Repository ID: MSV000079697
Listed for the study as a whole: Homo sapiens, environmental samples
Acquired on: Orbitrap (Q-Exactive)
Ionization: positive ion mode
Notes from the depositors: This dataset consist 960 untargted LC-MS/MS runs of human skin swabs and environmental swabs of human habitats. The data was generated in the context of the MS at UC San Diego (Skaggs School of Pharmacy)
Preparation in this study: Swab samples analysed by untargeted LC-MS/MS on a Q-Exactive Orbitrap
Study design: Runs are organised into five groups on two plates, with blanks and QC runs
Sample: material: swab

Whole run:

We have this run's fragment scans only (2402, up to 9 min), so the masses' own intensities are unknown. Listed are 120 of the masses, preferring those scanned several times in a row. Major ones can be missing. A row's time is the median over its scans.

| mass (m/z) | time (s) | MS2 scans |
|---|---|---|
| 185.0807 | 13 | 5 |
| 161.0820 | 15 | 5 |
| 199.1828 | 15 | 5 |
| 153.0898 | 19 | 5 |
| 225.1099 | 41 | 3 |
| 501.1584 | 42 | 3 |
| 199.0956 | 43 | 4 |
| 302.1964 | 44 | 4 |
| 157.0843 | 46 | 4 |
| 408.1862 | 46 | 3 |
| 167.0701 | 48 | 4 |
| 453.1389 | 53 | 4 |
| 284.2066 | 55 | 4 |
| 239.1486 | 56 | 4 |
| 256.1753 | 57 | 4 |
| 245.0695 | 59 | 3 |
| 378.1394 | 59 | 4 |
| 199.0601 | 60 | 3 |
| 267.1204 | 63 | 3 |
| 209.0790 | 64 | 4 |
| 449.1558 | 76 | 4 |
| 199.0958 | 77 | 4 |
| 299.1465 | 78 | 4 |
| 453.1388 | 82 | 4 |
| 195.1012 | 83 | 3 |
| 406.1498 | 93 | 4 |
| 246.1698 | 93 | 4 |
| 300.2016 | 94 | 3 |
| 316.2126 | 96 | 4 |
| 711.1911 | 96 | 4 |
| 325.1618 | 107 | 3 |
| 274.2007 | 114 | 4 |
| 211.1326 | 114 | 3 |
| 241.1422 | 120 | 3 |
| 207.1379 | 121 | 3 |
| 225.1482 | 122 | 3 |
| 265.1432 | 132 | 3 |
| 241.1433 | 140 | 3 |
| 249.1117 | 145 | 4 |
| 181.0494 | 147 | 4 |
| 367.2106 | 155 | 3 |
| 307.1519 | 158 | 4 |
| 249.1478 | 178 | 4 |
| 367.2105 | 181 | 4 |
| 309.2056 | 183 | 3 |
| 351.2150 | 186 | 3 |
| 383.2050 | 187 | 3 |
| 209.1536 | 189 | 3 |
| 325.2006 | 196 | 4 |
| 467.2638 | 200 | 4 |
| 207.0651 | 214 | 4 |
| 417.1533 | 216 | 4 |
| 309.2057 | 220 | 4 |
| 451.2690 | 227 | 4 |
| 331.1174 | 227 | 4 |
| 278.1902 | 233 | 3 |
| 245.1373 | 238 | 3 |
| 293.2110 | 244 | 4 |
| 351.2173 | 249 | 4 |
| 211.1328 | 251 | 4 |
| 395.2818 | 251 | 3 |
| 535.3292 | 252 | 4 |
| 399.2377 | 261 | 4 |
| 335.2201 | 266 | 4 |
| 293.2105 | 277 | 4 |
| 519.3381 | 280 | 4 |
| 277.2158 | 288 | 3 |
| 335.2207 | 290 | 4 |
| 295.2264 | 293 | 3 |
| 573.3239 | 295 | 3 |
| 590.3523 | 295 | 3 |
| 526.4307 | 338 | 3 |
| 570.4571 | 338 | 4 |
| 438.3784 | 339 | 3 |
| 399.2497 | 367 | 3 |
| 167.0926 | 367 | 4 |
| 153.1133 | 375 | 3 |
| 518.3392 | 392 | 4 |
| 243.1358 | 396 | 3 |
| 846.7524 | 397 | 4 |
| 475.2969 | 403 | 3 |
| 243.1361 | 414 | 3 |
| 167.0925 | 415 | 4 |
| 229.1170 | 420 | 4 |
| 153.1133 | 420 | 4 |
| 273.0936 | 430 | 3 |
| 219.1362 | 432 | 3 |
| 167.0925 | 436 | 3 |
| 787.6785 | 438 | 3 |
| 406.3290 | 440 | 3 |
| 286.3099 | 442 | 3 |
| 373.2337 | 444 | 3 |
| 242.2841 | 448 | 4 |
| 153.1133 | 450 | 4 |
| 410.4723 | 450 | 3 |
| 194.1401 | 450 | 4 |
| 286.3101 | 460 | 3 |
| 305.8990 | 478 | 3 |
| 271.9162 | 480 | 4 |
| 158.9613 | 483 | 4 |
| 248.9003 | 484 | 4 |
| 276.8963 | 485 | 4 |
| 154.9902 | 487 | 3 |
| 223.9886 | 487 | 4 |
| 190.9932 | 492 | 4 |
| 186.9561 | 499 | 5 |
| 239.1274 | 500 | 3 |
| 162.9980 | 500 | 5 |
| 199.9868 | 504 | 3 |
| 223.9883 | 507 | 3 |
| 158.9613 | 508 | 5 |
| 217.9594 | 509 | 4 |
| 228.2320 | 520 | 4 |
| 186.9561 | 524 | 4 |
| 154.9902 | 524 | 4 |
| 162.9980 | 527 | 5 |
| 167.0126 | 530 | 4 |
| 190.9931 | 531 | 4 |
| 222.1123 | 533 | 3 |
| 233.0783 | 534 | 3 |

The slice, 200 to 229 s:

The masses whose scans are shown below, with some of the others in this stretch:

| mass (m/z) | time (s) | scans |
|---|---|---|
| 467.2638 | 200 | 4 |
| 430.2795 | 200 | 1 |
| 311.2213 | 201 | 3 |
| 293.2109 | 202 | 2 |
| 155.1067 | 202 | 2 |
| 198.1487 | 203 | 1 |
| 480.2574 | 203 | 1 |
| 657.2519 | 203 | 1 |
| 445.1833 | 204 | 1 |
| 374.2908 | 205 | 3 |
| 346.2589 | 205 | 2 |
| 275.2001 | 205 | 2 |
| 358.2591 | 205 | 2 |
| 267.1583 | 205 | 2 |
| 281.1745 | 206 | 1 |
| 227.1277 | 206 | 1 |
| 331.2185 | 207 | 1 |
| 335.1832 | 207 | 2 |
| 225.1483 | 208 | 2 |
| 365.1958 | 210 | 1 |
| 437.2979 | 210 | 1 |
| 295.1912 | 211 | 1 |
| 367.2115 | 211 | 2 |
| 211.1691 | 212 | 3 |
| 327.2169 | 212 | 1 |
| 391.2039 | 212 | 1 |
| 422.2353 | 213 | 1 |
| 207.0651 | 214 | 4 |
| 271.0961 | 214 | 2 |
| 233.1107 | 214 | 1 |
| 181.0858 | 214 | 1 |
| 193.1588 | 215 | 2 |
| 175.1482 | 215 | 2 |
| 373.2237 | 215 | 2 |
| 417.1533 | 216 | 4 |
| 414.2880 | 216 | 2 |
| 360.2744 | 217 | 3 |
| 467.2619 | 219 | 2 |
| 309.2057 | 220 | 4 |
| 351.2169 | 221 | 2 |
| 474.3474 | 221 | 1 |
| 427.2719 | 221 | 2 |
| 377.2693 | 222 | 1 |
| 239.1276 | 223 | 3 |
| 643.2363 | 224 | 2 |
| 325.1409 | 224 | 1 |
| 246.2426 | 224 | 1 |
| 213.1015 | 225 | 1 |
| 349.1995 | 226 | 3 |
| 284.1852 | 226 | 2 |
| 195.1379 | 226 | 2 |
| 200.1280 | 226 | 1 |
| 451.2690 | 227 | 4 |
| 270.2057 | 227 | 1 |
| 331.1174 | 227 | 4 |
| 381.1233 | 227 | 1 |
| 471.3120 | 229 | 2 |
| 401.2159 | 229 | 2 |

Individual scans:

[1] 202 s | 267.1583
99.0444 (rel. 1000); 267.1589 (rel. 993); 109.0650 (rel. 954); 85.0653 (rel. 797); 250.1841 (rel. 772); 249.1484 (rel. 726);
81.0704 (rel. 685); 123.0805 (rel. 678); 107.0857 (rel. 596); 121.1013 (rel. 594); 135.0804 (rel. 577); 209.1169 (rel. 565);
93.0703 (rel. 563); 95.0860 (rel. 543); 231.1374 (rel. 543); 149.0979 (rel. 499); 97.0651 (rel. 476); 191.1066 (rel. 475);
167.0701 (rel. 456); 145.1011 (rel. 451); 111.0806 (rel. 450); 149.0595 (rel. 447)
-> Composition C15H23O4+; not identified further.
Candidates, with the chance of each:
- CC1=COC2OC3(C)CCC4C(C)CCC1C24OO3 as [M+H]+ 14%
- Dihydroartemisinin, CC1CCC2C(C)C(O)OC3OC4(C)CCC1C32OO4 as [M+H-H2O]+ 9%
- CC1CCC2C(C)C(O)OC3OCC4(C)CC1C32OO4 as [M+H-H2O]+ 4%
- something else 73%

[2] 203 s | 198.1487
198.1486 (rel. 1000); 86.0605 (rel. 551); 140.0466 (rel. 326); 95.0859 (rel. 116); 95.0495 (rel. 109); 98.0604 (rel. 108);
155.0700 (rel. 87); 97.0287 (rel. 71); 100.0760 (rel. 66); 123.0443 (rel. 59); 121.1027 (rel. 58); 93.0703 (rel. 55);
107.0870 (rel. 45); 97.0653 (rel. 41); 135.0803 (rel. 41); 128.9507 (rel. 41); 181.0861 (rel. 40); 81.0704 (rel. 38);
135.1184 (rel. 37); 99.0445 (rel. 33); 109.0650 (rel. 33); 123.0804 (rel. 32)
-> Composition C11H20NO2+; not identified further.

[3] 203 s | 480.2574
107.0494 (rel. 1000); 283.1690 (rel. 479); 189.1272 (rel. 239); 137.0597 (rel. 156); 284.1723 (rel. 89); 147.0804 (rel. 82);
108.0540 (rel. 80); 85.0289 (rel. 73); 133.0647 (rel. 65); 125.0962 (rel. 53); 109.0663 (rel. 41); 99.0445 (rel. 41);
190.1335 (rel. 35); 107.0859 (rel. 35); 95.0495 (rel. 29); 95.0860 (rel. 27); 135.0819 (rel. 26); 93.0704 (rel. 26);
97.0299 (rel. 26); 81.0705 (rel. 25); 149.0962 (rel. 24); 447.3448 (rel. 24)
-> [M+NH4]+ of C25H34O8. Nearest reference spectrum 2-[1,7-bis(4-hydroxyphenyl)heptan-3-yloxy]-6-(hydroxymethyl)oxane-3,4,5-triol, OCC1OC(OC(CCCCc2ccc(O)cc2)CCc2ccc(O)cc2)C(O)C(O)C1O; the fit is partial, so an isomer is as likely. Class: Diarylheptanoids.

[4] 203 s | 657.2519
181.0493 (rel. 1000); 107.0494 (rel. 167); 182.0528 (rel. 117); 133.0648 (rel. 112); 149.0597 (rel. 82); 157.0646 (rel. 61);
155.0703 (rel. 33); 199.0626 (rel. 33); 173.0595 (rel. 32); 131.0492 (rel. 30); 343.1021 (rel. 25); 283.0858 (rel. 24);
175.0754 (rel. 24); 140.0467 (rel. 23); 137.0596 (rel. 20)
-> Level 3: related to the [M+H]+ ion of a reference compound, O=C(CCc1ccc(O)cc1)CC(CCc1ccc(O)cc1)OC1OC(COC(=O)C=Cc2ccc(O)cc2)C(O)C(O)C1O, with +H2O2 (+34.0055 Da). 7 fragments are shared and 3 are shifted. Likely C34H40O13, observed as [M+H]+. Most simply two hydroxyls across a double bond, position undetermined. The link is tentative.

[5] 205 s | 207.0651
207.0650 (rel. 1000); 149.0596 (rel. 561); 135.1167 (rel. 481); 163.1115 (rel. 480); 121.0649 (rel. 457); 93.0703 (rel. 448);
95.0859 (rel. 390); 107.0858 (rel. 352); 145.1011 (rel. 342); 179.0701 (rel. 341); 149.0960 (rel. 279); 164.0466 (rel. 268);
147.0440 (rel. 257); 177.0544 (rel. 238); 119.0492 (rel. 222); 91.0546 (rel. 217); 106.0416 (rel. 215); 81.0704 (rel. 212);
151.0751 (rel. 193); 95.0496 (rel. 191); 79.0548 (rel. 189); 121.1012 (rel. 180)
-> Composition C11H11O4+; not identified further.

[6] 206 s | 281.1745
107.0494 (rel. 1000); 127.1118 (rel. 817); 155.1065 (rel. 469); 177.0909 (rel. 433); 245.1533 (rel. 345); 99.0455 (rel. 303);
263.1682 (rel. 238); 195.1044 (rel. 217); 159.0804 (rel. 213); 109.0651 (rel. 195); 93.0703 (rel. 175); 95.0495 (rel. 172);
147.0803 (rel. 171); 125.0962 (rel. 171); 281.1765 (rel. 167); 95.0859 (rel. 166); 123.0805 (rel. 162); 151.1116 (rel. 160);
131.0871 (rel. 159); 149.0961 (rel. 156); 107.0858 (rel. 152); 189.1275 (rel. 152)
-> C16H25O4+; most likely C16H24O4 as [M+H]+. No structure assigned.

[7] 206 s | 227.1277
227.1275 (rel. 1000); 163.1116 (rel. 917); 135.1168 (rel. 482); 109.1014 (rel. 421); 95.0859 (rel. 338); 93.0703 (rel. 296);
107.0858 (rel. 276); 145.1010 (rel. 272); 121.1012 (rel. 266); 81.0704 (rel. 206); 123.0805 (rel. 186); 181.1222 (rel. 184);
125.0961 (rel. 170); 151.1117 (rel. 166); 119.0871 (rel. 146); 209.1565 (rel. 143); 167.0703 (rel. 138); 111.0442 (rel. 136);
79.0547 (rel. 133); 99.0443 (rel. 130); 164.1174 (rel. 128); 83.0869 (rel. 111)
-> Composition C12H19O4+; not identified further.

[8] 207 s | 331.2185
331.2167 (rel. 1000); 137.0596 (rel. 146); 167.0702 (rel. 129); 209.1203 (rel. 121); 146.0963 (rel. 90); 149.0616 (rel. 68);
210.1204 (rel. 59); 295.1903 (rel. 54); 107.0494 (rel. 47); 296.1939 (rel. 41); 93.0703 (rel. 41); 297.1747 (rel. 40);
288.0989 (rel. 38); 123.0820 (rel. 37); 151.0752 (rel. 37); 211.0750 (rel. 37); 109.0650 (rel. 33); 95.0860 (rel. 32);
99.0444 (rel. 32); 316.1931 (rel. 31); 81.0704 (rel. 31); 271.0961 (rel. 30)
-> Small ions: 146.0963 C10H12N+, 109.0650 C7H9O+, 107.0494 C7H7O+, 95.0860 C7H11+, 93.0703 C7H9+. No formula scored well. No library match.

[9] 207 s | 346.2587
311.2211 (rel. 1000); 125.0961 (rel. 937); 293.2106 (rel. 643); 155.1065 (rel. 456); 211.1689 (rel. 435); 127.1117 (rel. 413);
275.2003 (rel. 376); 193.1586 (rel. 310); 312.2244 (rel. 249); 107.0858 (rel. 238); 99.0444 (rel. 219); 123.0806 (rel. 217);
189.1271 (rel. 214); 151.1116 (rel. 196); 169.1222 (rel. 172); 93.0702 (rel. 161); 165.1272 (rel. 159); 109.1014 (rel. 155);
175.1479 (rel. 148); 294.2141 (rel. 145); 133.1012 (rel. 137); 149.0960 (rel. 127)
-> C18H36NO5+; most likely C18H32O5 as [M+NH4]+. No structure assigned.

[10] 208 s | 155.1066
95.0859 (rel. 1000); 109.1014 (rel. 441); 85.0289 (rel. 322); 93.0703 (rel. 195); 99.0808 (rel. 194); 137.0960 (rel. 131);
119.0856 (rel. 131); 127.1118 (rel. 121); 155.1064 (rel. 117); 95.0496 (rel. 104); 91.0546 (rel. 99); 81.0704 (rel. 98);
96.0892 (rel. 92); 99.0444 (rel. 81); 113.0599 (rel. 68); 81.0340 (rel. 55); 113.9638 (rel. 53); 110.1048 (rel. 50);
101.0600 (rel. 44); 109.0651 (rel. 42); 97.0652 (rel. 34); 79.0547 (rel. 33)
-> Composition C9H15O2+; not identified further.

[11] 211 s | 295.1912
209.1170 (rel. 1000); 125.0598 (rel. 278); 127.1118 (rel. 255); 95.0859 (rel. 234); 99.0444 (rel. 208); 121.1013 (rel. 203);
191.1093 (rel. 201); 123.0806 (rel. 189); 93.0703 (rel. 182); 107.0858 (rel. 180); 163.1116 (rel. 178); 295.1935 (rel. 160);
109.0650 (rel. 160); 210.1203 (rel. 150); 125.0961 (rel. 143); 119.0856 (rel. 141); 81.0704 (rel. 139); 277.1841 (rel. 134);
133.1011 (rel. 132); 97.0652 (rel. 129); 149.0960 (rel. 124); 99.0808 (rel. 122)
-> C17H27O4+; most likely C17H26O4 as [M+H]+. No structure assigned.

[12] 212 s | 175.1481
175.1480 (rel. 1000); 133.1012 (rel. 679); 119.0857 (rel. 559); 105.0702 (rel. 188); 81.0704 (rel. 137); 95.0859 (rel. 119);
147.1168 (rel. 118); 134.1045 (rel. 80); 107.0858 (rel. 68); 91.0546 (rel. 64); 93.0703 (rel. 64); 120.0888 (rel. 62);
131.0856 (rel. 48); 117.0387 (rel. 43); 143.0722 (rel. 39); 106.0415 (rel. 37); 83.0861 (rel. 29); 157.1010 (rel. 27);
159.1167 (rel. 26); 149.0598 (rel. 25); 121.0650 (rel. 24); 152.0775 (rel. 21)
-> Composition C13H19+; not identified further.
Candidates for C13H20O [M+H-H2O]+, with the chance of each:
- 2,5,5-trimethyl-1,3,6,7-tetrahydronaphthalen-2-ol, CC1(O)CC=C2C(=CCCC2(C)C)C1 12%
- CC1=CC2=CC(O)CC(C)(C)C2CC1 (in silico) 3%
- something else 85%

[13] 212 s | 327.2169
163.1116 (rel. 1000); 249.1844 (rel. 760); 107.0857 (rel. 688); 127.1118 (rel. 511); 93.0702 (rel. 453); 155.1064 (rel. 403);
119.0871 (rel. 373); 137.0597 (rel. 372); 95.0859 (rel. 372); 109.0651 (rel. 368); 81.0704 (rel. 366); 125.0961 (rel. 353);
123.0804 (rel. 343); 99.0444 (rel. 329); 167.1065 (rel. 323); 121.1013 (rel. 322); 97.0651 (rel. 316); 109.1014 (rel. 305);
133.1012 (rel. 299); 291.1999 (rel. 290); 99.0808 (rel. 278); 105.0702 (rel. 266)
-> C18H31O5+; most likely C18H30O5 as [M+H]+. No structure assigned.

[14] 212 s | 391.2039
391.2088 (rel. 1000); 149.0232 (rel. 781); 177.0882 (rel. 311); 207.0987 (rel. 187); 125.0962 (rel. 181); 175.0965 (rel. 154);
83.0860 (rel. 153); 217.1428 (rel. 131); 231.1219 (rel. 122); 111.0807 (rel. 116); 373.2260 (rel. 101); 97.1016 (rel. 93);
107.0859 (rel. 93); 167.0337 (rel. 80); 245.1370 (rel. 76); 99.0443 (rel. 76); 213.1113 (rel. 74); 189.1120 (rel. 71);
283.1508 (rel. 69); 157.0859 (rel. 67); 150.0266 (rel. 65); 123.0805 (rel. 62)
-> Small ions: 111.0807 C7H11O+, 107.0859 C8H11+, 99.0443 C5H7O2+, 97.1016 C7H13+, 83.0860 C6H11+. No formula scored well. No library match.

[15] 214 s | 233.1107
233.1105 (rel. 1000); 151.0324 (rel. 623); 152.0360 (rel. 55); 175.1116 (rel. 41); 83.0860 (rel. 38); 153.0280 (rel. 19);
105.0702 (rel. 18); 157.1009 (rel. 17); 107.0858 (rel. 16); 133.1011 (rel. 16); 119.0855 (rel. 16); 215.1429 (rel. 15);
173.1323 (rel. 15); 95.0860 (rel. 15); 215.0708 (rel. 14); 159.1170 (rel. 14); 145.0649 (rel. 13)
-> Tentatively N-Cyclohexyl-1,3-benzothiazol-2-amine, c1ccc2sc(NC3CCCCC3)nc2c1 or a related isomer (C13H16N2S, [M+H]+).
Candidates for C13H16N2S [M+H]+, with the chance of each:
- N-Cyclohexyl-1,3-benzothiazol-2-amine, c1ccc2sc(NC3CCCCC3)nc2c1 33%
- 3-cyclohexyl-1H-benzimidazole-2-thione, S=c1[nH]c2ccccc2n1C1CCCCC1 3%
- something else 64%

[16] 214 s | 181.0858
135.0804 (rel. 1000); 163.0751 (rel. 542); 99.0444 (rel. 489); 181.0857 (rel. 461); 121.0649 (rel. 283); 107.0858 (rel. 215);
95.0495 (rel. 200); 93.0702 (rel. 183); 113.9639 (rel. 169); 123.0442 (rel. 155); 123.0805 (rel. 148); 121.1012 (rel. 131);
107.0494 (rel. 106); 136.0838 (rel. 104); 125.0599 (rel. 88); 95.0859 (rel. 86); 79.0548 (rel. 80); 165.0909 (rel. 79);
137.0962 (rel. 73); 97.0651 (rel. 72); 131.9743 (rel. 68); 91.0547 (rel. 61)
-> Composition C10H13O3+; not identified further.

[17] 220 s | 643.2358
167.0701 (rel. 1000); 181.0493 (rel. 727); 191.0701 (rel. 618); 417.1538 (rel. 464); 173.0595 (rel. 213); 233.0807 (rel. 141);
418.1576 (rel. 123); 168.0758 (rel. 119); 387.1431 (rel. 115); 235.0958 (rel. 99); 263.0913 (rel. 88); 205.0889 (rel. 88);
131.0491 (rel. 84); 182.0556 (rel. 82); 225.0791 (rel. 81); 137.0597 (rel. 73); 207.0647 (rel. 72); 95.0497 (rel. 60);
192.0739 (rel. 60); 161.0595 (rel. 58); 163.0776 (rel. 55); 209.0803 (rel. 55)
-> C33H39O13+; most likely C33H38O13 as [M+H]+. No structure assigned. Class: Furanoid lignans.

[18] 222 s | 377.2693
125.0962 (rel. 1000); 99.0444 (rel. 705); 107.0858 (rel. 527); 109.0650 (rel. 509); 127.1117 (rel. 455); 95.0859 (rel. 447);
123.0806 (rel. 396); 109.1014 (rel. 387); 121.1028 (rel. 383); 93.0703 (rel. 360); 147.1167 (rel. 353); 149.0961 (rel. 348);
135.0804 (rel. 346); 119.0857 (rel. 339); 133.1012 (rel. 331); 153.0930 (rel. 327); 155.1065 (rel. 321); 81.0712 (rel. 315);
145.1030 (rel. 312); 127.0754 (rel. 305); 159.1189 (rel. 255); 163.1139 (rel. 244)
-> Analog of 5-(1,2,4a,5-tetramethyl-7-oxo-3,4,8,8a-tetrahydro-2H-naphthalen-1-yl)-3-methylpentanoic acid (CC1=CC(=O)CC2C1(C)CCC(C)C2(C)CCC(C)CC(=O)O); mass difference +56.0262, +C3H4O. 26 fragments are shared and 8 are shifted. So [M+H]+ of C23H36O4. The formula is firmer than the structure.

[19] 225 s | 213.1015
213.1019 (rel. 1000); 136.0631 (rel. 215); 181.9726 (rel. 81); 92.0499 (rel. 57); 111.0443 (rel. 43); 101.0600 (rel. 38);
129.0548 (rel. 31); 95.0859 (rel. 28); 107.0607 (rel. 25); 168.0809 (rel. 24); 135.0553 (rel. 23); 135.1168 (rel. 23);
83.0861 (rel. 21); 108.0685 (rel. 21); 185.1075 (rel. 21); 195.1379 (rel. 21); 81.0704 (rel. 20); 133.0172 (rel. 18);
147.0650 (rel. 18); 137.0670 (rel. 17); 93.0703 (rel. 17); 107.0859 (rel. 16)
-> Precursor loses CH3NO to 168.0809, C6H6 to 135.0553. [M+H]+ of C13H12N2O; best candidate, uncertain: N-(4-anilinophenyl)formamide, O=CNc1ccc(Nc2ccccc2)cc1. Class: Benzene and substituted derivatives.
Candidates for C13H12N2O [M+H]+, with the chance of each:
- N-(4-anilinophenyl)formamide, O=CNc1ccc(Nc2ccccc2)cc1 58%
- something else 42%

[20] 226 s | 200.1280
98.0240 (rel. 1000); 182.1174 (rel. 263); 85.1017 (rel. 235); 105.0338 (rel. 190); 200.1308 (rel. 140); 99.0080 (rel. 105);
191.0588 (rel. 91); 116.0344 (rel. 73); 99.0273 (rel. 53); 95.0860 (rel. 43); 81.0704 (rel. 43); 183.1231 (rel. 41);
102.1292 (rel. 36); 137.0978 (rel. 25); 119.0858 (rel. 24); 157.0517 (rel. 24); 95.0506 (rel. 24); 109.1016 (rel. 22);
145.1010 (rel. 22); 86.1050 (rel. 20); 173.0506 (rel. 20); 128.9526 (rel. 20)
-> Composition C10H18NO3+; not identified further. Class: Fatty Acyls.

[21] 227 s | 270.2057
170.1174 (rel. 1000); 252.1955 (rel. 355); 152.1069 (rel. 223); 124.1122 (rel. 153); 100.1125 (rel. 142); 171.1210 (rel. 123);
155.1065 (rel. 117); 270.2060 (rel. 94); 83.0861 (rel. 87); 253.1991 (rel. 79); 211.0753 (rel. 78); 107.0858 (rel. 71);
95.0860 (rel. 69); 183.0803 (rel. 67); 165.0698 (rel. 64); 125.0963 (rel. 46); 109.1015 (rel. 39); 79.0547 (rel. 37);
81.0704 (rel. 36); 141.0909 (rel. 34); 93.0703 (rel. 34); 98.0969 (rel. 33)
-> C15H28NO3+; most likely C15H27NO3 as [M+H]+. No structure assigned.

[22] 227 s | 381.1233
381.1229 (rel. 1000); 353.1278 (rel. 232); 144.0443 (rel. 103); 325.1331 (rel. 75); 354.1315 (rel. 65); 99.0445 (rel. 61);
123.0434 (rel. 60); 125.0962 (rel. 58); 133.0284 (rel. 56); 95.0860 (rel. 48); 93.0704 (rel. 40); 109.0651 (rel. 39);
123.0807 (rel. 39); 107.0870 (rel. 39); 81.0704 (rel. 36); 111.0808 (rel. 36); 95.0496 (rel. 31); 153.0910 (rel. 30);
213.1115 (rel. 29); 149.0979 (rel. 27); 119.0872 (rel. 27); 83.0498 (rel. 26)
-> Precursor loses CO to 353.1278. Small ions: 111.0808 C7H11O+, 109.0651 C7H9O+, 99.0445 C5H7O2+, 95.0860 C7H11+, 93.0704 C7H9+. No formula scored well. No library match.

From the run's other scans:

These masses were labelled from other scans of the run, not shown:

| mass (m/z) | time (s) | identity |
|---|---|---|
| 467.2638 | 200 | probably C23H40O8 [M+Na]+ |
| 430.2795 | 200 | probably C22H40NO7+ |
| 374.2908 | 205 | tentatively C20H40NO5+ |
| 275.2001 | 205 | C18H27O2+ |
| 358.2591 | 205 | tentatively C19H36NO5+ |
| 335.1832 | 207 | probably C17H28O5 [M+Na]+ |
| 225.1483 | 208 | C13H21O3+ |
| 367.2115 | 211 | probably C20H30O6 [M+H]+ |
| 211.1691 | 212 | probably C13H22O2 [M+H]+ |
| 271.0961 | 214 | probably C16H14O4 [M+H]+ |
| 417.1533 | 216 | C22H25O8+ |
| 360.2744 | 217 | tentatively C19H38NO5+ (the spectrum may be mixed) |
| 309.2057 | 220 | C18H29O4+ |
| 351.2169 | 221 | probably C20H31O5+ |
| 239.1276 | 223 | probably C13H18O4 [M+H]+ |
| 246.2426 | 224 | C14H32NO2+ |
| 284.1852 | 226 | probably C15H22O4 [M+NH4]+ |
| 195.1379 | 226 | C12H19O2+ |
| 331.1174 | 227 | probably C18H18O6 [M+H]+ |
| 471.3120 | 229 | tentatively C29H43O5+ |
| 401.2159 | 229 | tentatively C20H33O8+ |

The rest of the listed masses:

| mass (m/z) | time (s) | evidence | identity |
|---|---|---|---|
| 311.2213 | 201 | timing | probably [M+H-H2O]+ of the molecule that gives 346.2589 (C18H32O5) |
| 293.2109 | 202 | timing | probably [M+H-2H2O]+ of the molecule that gives 346.2589 (C18H32O5) |
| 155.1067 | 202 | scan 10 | C9H15O2+ |
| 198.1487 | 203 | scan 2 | C11H20NO2+ |
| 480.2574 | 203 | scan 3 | tentatively 2-[1,7-bis(4-hydroxyphenyl)heptan-3-yloxy]-6-(hydroxymethyl)oxane-3,4,5-triol or an isomer, C25H34O8 [M+NH4]+ |
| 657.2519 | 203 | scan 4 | probably C34H40O13 [M+H]+ |
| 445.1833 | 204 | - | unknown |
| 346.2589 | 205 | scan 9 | probably C18H32O5 [M+NH4]+ |
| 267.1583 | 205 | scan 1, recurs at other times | C15H23O4+ (perhaps background, or a peak's tail) |
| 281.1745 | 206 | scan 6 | probably C16H24O4 [M+H]+ |
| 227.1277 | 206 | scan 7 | C12H19O4+ |
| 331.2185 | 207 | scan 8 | unknown |
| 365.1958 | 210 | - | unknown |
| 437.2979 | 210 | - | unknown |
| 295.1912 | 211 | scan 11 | probably C17H26O4 [M+H]+ |
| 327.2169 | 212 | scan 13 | probably C18H30O5 [M+H]+ |
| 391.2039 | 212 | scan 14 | unknown |
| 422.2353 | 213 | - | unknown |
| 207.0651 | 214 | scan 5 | C11H11O4+ |
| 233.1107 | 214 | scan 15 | tentatively N-Cyclohexyl-1,3-benzothiazol-2-amine or an isomer, C13H16N2S [M+H]+, usually a lab contaminant |
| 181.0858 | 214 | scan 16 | C10H13O3+ |
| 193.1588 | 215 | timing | probably [M+H-H2O]+ of the molecule that gives 211.1691 (C13H22O2) |
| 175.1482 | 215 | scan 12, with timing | probably [M+H-2H2O]+ of the molecule that gives 211.1691 (C13H22O2) |
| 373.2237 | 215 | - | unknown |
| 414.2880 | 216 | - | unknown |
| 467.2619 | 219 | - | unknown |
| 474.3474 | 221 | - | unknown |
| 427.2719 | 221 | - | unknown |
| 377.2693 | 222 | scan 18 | probably C23H36O4 [M+H]+ |
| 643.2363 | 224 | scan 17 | probably C33H38O13 [M+H]+ |
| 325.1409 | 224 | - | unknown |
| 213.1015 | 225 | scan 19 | tentatively N-(4-anilinophenyl)formamide, C13H12N2O [M+H]+, usually a lab contaminant |
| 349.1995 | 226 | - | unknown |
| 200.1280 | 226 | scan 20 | C10H18NO3+ |
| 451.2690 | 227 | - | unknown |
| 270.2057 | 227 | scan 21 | probably C15H27NO3 [M+H]+ |
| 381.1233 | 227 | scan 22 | unknown |

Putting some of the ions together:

- At 205 s, 3 masses probably come from one molecule, C18H32O5: 346.2589 [M+NH4]+, 311.2213 [M+H-H2O]+ and 293.2109 [M+H-2H2O]+.
- At 212 s, 3 masses probably come from one molecule, C13H22O2: 211.1691 [M+H]+, 193.1588 [M+H-H2O]+ and 175.1482 [M+H-2H2O]+.